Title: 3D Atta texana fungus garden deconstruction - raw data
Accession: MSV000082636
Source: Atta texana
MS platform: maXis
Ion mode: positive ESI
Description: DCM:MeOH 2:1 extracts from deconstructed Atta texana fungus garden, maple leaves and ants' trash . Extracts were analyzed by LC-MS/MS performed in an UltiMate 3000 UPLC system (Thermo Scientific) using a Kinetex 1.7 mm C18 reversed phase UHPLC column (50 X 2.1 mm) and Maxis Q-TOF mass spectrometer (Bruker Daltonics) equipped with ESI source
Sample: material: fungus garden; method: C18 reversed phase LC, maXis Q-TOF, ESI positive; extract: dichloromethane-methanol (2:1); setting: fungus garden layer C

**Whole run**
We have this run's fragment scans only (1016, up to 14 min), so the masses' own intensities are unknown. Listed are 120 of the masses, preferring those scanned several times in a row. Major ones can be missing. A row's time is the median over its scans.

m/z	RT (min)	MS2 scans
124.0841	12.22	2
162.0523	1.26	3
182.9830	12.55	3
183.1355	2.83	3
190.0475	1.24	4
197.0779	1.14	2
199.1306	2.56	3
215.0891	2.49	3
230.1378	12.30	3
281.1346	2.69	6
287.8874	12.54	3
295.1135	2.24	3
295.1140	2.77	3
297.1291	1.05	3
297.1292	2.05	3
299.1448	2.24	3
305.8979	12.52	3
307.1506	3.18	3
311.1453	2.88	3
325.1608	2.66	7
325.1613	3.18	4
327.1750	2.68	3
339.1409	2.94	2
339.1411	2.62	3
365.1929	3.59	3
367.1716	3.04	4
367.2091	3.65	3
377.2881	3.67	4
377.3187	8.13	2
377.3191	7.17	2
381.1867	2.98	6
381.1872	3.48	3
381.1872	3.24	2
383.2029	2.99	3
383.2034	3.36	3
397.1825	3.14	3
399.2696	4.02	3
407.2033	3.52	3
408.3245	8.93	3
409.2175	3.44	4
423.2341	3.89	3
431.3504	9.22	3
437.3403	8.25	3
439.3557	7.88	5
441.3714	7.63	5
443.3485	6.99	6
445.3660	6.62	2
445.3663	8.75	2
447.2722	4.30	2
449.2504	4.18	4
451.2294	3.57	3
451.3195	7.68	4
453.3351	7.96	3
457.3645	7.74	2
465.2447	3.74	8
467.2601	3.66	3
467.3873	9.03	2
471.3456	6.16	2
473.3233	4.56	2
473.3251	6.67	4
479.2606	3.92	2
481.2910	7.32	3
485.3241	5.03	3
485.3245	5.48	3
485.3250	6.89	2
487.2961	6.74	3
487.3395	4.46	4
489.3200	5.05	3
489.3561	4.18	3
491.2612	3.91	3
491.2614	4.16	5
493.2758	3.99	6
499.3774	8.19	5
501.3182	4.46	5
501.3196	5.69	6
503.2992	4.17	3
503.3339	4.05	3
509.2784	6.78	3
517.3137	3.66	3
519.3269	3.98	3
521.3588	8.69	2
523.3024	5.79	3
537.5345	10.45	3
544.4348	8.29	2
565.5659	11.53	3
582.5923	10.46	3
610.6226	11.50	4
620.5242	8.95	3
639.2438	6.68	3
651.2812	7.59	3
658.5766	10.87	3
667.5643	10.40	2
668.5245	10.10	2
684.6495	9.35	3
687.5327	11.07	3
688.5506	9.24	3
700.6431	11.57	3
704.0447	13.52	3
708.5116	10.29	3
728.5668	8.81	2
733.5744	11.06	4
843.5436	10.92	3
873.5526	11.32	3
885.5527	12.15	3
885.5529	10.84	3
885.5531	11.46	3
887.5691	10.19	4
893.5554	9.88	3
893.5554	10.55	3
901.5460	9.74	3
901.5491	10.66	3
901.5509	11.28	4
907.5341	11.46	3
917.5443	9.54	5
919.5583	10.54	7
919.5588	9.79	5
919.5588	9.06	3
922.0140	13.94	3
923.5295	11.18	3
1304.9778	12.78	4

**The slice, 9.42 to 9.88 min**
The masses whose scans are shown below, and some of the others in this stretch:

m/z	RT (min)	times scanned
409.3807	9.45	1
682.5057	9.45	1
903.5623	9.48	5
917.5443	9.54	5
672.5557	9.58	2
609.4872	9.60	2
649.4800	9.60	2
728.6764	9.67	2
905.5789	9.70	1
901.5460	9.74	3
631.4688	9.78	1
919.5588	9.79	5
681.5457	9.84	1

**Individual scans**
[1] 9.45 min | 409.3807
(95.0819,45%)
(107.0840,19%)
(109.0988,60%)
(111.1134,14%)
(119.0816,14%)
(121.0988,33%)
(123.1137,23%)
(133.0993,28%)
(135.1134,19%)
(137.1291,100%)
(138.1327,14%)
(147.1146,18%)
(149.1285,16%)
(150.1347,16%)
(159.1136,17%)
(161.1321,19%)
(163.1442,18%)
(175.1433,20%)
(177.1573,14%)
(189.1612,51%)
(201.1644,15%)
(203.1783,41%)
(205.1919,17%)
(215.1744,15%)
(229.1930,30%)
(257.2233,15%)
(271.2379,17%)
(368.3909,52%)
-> Best ion formula, uncertain: C30H49+. A better scan would help confirm this. Much of the strong signal is not assigned to this ion.

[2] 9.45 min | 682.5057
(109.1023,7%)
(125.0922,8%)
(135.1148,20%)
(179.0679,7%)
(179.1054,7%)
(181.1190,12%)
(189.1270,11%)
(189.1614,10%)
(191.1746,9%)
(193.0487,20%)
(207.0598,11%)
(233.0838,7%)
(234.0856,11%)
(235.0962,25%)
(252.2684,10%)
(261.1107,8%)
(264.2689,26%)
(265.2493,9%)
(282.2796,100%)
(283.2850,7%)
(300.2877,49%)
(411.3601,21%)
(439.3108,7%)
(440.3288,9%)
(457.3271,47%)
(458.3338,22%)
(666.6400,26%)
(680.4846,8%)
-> Best ion formula, uncertain: C42H68NO6+. A better scan would help confirm this.

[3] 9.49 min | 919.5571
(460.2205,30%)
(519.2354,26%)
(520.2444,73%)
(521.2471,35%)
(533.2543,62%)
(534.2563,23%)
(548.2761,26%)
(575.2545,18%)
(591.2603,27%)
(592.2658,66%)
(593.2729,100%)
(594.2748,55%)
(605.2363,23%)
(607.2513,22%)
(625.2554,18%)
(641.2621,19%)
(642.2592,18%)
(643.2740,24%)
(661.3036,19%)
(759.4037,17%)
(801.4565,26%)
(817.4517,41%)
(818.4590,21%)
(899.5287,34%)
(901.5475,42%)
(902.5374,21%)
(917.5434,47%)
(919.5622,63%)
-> C55H75N4O8+; most likely C55H74N4O8 as [M+H]+. No structure assigned. A better scan would help confirm this. Estimated probability 0.72.
Peak assignments: 519.2354 = C31H35O7+; 520.2444 = C29H34N3O6+; 548.2761 = C31H38N3O6+; 575.2545 = C36H35N2O5+; 591.2603 = C35H35N4O5+; 594.2748 = C36H38N2O6+•; 605.2363 = C35H33N4O6+; 625.2554 = C36H37N2O8+; 641.2621 = C35H37N4O8+; 643.2740 = C35H39N4O8+; 661.3036 = C39H41N4O6+; 759.4037 = C47H55N2O7+ (C8H20N2O lost); 801.4565 = C49H61N4O6+ (C6H14O2 lost); 817.4517 = C49H61N4O7+ (C6H14O lost); 818.4590 = C51H64NO8+ (C4H11N3 lost); 901.5475 = C55H73N4O7+ (H2O lost); 919.5622 = C55H75N4O8+ (precursor)

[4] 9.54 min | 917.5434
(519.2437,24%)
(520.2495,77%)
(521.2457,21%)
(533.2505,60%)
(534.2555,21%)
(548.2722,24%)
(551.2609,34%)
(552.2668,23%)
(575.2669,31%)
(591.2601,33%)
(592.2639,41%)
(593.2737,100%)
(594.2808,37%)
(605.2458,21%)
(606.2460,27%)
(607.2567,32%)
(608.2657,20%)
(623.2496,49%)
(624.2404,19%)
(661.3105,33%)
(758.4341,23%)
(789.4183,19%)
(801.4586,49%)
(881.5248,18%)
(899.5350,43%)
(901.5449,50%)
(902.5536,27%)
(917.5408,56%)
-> Precursor loses H2O to 899.5350, 2 H2O to 881.5248.

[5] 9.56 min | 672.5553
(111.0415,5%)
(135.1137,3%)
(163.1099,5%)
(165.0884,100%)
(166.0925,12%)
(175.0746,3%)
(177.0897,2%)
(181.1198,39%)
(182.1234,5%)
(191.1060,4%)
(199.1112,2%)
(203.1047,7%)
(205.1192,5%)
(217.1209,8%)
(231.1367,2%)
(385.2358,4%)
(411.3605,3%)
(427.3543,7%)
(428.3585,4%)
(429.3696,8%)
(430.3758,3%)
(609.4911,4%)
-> Best ion formula, uncertain: C42H74NO5+. A better scan would help confirm this. Much of the strong signal is not assigned to this ion.

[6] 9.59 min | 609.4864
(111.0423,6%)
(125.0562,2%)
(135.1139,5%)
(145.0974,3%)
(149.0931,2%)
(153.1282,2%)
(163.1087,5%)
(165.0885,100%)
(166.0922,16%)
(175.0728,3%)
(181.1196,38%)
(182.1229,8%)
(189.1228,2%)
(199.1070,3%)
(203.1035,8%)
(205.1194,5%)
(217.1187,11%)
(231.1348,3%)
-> Best ion formula, uncertain: C40H65O4+. A better scan would help confirm this. Much of the strong signal is not assigned to this ion.

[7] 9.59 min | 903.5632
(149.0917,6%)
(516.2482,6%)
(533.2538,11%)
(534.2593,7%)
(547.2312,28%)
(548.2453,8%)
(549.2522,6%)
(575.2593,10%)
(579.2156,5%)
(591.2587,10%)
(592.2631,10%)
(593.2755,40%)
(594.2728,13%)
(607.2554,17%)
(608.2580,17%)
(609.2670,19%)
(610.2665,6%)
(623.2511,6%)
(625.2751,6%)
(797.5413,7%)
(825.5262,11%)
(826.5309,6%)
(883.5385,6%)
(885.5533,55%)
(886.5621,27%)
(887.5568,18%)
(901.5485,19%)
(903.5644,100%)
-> C55H75N4O7+; most likely C55H74N4O7 as [M+H]+. No structure assigned. Estimated probability 0.78. Likely class: Tetrapyrroles and derivatives.
Peak assignments: 149.0917 = C5H13N2O3+; 516.2482 = C30H34N3O5+; 534.2593 = C30H36N3O6+; 548.2453 = C35H34NO5+; 549.2522 = C35H35NO5+•; 575.2593 = C32H37N3O7+•; 591.2587 = C35H35N4O5+; 593.2755 = C35H37N4O5+; 594.2728 = C36H38N2O6+•; 607.2554 = C35H35N4O6+; 610.2665 = C36H38N2O7+•; 623.2511 = C35H35N4O7+; 625.2751 = C36H39N3O7+•; 826.5309 = C54H70N2O5+•; 885.5533 = C55H73N4O6+ (H2O lost); 886.5621 = C55H74N4O6+•; 903.5644 = C55H75N4O7+ (precursor)

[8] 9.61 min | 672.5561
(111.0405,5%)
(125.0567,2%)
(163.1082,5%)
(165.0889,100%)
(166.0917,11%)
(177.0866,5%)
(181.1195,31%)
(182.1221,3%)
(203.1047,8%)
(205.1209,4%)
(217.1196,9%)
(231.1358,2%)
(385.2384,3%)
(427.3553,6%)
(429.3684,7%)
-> Best ion formula, uncertain: C42H74NO5+. A better scan would help confirm this. Much of the strong signal is not assigned to this ion.

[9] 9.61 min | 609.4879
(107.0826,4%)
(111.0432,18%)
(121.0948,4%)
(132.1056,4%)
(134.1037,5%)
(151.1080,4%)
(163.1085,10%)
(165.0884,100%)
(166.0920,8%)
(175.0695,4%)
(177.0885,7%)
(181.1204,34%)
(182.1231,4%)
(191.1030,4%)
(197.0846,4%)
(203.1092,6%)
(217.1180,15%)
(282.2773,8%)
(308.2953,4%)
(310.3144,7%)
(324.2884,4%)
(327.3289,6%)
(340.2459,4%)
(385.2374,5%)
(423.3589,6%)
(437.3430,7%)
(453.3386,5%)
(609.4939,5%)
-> Best ion formula, uncertain: C40H65O4+. A better scan would help confirm this. Much of the strong signal is not assigned to this ion.

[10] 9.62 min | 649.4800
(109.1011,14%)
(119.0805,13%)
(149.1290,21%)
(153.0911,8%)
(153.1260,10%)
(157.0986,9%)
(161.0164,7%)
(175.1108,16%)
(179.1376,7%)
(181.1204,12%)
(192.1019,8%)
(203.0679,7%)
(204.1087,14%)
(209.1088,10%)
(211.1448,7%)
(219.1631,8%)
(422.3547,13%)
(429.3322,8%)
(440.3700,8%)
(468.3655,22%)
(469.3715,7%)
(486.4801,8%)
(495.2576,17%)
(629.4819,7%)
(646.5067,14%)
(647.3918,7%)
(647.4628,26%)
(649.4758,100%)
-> Small ions: 109.1011 C8H13+.

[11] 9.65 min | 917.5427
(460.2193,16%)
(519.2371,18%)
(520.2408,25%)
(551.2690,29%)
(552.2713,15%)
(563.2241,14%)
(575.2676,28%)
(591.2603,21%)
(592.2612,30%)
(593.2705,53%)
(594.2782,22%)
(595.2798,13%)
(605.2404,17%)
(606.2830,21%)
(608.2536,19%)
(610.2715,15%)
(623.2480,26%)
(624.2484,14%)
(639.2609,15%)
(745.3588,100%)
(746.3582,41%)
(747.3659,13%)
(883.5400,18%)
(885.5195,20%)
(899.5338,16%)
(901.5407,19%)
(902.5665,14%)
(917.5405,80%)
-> Precursor loses H2O to 899.5338, CH4O to 885.5195.

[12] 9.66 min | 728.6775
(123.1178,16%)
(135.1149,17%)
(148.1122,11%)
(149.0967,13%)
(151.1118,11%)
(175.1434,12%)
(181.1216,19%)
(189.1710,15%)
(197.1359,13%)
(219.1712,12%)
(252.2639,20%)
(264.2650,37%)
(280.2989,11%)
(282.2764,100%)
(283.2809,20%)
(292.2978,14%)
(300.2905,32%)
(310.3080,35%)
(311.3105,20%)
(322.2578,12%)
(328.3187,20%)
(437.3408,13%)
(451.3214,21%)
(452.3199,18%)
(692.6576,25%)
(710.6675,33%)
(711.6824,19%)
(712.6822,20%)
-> Best ion formula, uncertain: C44H90NO6+. A better scan would help confirm this.

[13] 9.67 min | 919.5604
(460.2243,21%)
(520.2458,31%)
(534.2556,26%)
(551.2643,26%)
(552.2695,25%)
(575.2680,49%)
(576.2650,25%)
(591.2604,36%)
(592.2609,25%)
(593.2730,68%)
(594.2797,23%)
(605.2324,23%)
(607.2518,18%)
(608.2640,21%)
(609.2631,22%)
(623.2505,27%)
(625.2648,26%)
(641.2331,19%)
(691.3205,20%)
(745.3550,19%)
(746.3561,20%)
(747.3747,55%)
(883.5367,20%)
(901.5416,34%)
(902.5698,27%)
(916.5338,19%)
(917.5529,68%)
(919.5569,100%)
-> Best ion formula, uncertain: C55H75N4O8+. A better scan would help confirm this. Estimated probability 0.81.
Peak assignments: 552.2695 = C30H38N3O7+; 575.2680 = C37H37NO5+•; 591.2604 = C35H35N4O5+; 594.2797 = C32H40N3O8+; 607.2518 = C35H35N4O6+; 608.2640 = C37H38NO7+; 623.2505 = C35H35N4O7+; 625.2648 = C35H37N4O7+; 746.3561 = C45H50N2O8+•; 747.3747 = C44H51N4O7+ (C11H24O lost); 883.5367 = C55H71N4O6+ (2 H2O lost)

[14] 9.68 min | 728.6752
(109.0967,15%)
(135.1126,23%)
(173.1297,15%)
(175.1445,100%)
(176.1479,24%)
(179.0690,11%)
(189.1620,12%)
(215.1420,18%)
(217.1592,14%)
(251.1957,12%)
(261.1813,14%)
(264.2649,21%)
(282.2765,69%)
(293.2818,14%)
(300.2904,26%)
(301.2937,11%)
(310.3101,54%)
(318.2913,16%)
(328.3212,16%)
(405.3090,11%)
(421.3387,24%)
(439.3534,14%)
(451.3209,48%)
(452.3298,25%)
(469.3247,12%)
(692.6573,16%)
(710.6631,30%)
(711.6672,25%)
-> Best ion formula, uncertain: C44H90NO6+. A better scan would help confirm this.

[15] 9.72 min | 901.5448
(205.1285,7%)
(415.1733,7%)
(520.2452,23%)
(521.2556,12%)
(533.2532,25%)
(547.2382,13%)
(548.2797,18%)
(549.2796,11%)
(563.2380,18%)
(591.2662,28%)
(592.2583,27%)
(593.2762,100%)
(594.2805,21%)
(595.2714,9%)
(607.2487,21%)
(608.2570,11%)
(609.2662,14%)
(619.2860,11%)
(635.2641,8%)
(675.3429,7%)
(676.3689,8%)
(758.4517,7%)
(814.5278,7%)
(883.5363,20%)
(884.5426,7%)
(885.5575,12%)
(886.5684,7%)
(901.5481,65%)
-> Best ion formula, uncertain: C55H73N4O7+. Estimated probability 0.80.
Peak assignments: 205.1285 = C7H17N4O3+; 548.2797 = C36H38NO4+; 549.2796 = C40H37O2+; 592.2583 = C36H36N2O6+•; 593.2762 = C35H37N4O5+; 675.3429 = C42H47N2O6+; 758.4517 = C48H60N3O5+ (C7H13NO2 lost); 883.5363 = C55H71N4O6+ (H2O lost); 901.5481 = C55H73N4O7+ (precursor)

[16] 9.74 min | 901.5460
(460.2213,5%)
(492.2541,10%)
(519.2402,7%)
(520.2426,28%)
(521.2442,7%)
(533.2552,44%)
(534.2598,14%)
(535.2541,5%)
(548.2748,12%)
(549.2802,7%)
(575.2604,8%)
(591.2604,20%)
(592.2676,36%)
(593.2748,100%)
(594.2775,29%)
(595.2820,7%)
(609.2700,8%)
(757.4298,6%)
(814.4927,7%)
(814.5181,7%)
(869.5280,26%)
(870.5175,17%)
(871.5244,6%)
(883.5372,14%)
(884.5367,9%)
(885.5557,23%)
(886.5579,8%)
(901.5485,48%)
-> Best ion formula, uncertain: C55H73N4O7+. A better scan would help confirm this. Estimated probability 0.82.
Peak assignments: 460.2213 = C27H30N3O4+; 492.2541 = C33H34NO3+; 519.2402 = C32H31N4O3+; 520.2426 = C29H34N3O6+; 535.2541 = C29H35N4O6+; 548.2748 = C31H38N3O6+; 549.2802 = C40H37O2+; 591.2604 = C35H35N4O5+; 592.2676 = C37H38NO6+; 593.2748 = C35H37N4O5+; 609.2700 = C35H37N4O6+; 757.4298 = C47H57N4O5+ (C8H16O2 lost); 883.5372 = C55H71N4O6+ (H2O lost); 901.5485 = C55H73N4O7+ (precursor)

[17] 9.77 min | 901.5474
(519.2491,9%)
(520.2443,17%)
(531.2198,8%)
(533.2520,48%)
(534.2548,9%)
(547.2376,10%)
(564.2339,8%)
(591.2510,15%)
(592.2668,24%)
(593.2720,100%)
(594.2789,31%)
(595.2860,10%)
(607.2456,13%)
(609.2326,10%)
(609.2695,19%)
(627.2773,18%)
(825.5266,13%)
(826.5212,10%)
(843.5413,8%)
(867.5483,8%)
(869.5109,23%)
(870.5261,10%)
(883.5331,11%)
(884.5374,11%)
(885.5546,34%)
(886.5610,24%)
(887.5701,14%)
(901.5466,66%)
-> Best ion formula, uncertain: C55H73N4O7+. A better scan would help confirm this.

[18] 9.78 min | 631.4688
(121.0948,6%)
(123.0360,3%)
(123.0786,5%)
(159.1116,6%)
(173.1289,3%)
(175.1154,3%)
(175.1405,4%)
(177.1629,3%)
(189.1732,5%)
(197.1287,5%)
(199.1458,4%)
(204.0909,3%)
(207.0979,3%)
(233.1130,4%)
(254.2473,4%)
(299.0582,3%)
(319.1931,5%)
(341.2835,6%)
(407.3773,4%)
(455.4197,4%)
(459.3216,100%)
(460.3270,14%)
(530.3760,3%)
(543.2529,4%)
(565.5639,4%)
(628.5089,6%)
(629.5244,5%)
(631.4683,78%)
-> Best ion formula, uncertain: C40H64NaO4+. Estimated probability 0.81.
Peak assignments: 123.0786 = C6H12NaO+; 341.2835 = C24H37O+; 459.3216 = C30H44NaO2+ (C10H20O2 lost); 631.4683 = C40H64NaO4+ (precursor)

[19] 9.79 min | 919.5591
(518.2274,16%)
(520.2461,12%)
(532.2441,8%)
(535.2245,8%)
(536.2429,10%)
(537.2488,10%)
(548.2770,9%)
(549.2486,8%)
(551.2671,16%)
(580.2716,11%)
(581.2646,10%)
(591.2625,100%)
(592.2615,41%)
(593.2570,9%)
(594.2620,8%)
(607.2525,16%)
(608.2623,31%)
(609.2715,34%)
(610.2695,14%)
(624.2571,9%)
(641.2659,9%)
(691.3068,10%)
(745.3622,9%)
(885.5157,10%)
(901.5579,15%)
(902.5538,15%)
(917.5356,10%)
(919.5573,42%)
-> Best ion formula, uncertain: C55H75N4O8+. A better scan would help confirm this. Estimated probability 0.82.
Peak assignments: 518.2274 = C29H32N3O6+; 532.2441 = C30H34N3O6+; 535.2245 = C33H31N2O5+; 536.2429 = C34H34NO5+; 551.2671 = C33H35N4O4+; 580.2716 = C36H38NO6+; 581.2646 = C35H37N2O6+; 591.2625 = C35H35N4O5+; 593.2570 = C31H37N4O8+; 594.2620 = C35H36N3O6+; 607.2525 = C35H35N4O6+; 608.2623 = C37H38NO7+; 609.2715 = C35H37N4O6+; 610.2695 = C36H38N2O7+•; 624.2571 = C37H38NO8+; 885.5157 = C54H69N4O7+; 902.5538 = C55H74N4O7+•; 919.5573 = C55H75N4O8+ (precursor)

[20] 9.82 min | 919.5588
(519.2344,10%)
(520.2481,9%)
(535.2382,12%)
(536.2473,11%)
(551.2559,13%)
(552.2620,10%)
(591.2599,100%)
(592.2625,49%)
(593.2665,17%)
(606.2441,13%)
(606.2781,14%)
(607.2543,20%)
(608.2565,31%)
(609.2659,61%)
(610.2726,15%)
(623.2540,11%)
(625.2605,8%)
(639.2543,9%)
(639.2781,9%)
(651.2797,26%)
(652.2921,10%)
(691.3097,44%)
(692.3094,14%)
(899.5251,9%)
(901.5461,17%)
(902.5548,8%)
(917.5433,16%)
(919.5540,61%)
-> Best ion formula, uncertain: C55H75N4O8+. Estimated probability 0.55.
Peak assignments: 520.2481 = C34H34NO4+; 551.2559 = C34H35N2O5+; 552.2620 = C34H36N2O5+•; 591.2599 = C35H35N4O5+; 606.2441 = C35H34N4O6+•; 606.2781 = C33H40N3O8+; 607.2543 = C35H35N4O6+; 623.2540 = C37H37NO8+•; 639.2781 = C36H39N4O7+; 651.2797 = C37H39N4O7+; 652.2921 = C39H42NO8+; 691.3097 = C40H43N4O7+; 692.3094 = C41H44N2O8+•; 901.5461 = C55H73N4O7+ (H2O lost); 919.5540 = C55H75N4O8+ (precursor)

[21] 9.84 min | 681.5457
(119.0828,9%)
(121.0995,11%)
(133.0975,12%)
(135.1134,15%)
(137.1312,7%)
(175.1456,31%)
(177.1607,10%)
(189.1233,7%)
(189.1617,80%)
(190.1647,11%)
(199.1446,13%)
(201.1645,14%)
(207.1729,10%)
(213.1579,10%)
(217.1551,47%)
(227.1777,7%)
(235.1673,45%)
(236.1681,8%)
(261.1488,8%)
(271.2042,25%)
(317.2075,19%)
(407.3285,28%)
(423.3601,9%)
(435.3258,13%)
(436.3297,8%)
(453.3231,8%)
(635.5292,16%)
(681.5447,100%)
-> Ion formula C44H73O5+; adduct and structure open. A better scan would help confirm this. Much of the strong signal is not assigned to this ion.

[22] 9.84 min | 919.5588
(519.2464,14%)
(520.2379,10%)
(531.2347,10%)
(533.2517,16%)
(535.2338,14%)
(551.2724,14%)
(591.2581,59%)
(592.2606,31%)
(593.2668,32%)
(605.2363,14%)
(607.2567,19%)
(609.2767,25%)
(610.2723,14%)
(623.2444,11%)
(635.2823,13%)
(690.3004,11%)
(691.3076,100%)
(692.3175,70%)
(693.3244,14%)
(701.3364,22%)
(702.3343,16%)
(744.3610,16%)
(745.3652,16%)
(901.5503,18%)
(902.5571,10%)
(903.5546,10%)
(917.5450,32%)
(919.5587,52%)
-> Best ion formula, uncertain: C55H75N4O8+. A better scan would help confirm this. Estimated probability 0.81.
Peak assignments: 520.2379 = C33H32N2O4+•; 531.2347 = C32H35O7+; 551.2724 = C31H39N2O7+; 591.2581 = C35H35N4O5+; 593.2668 = C36H37N2O6+; 605.2363 = C35H33N4O6+; 607.2567 = C35H35N4O6+; 692.3175 = C40H44N4O7+•; 693.3244 = C40H45N4O7+; 701.3364 = C44H47NO7+•; 901.5503 = C55H73N4O7+ (H2O lost); 902.5571 = C55H74N4O7+•; 919.5587 = C55H75N4O8+ (precursor)

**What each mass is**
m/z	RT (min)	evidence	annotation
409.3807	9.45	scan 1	tentatively C30H49+ (the spectrum may be mixed)
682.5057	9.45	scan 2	tentatively C42H68NO6+
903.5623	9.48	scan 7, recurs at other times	probably C55H74N4O7 [M+H]+ (perhaps background, or a peak's tail)
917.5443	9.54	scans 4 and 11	unknown
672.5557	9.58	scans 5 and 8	tentatively C42H74NO5+ (the spectrum may be mixed)
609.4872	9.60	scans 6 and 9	tentatively C40H65O4+ (the spectrum may be mixed)
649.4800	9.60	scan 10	unknown
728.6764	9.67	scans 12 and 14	tentatively C44H90NO6+
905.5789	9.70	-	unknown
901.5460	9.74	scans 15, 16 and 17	tentatively C55H73N4O7+
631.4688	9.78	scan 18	tentatively C40H64NaO4+
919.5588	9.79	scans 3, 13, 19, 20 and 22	probably C55H74N4O8 [M+H]+
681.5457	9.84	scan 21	probably C44H73O5+ (the spectrum may be mixed)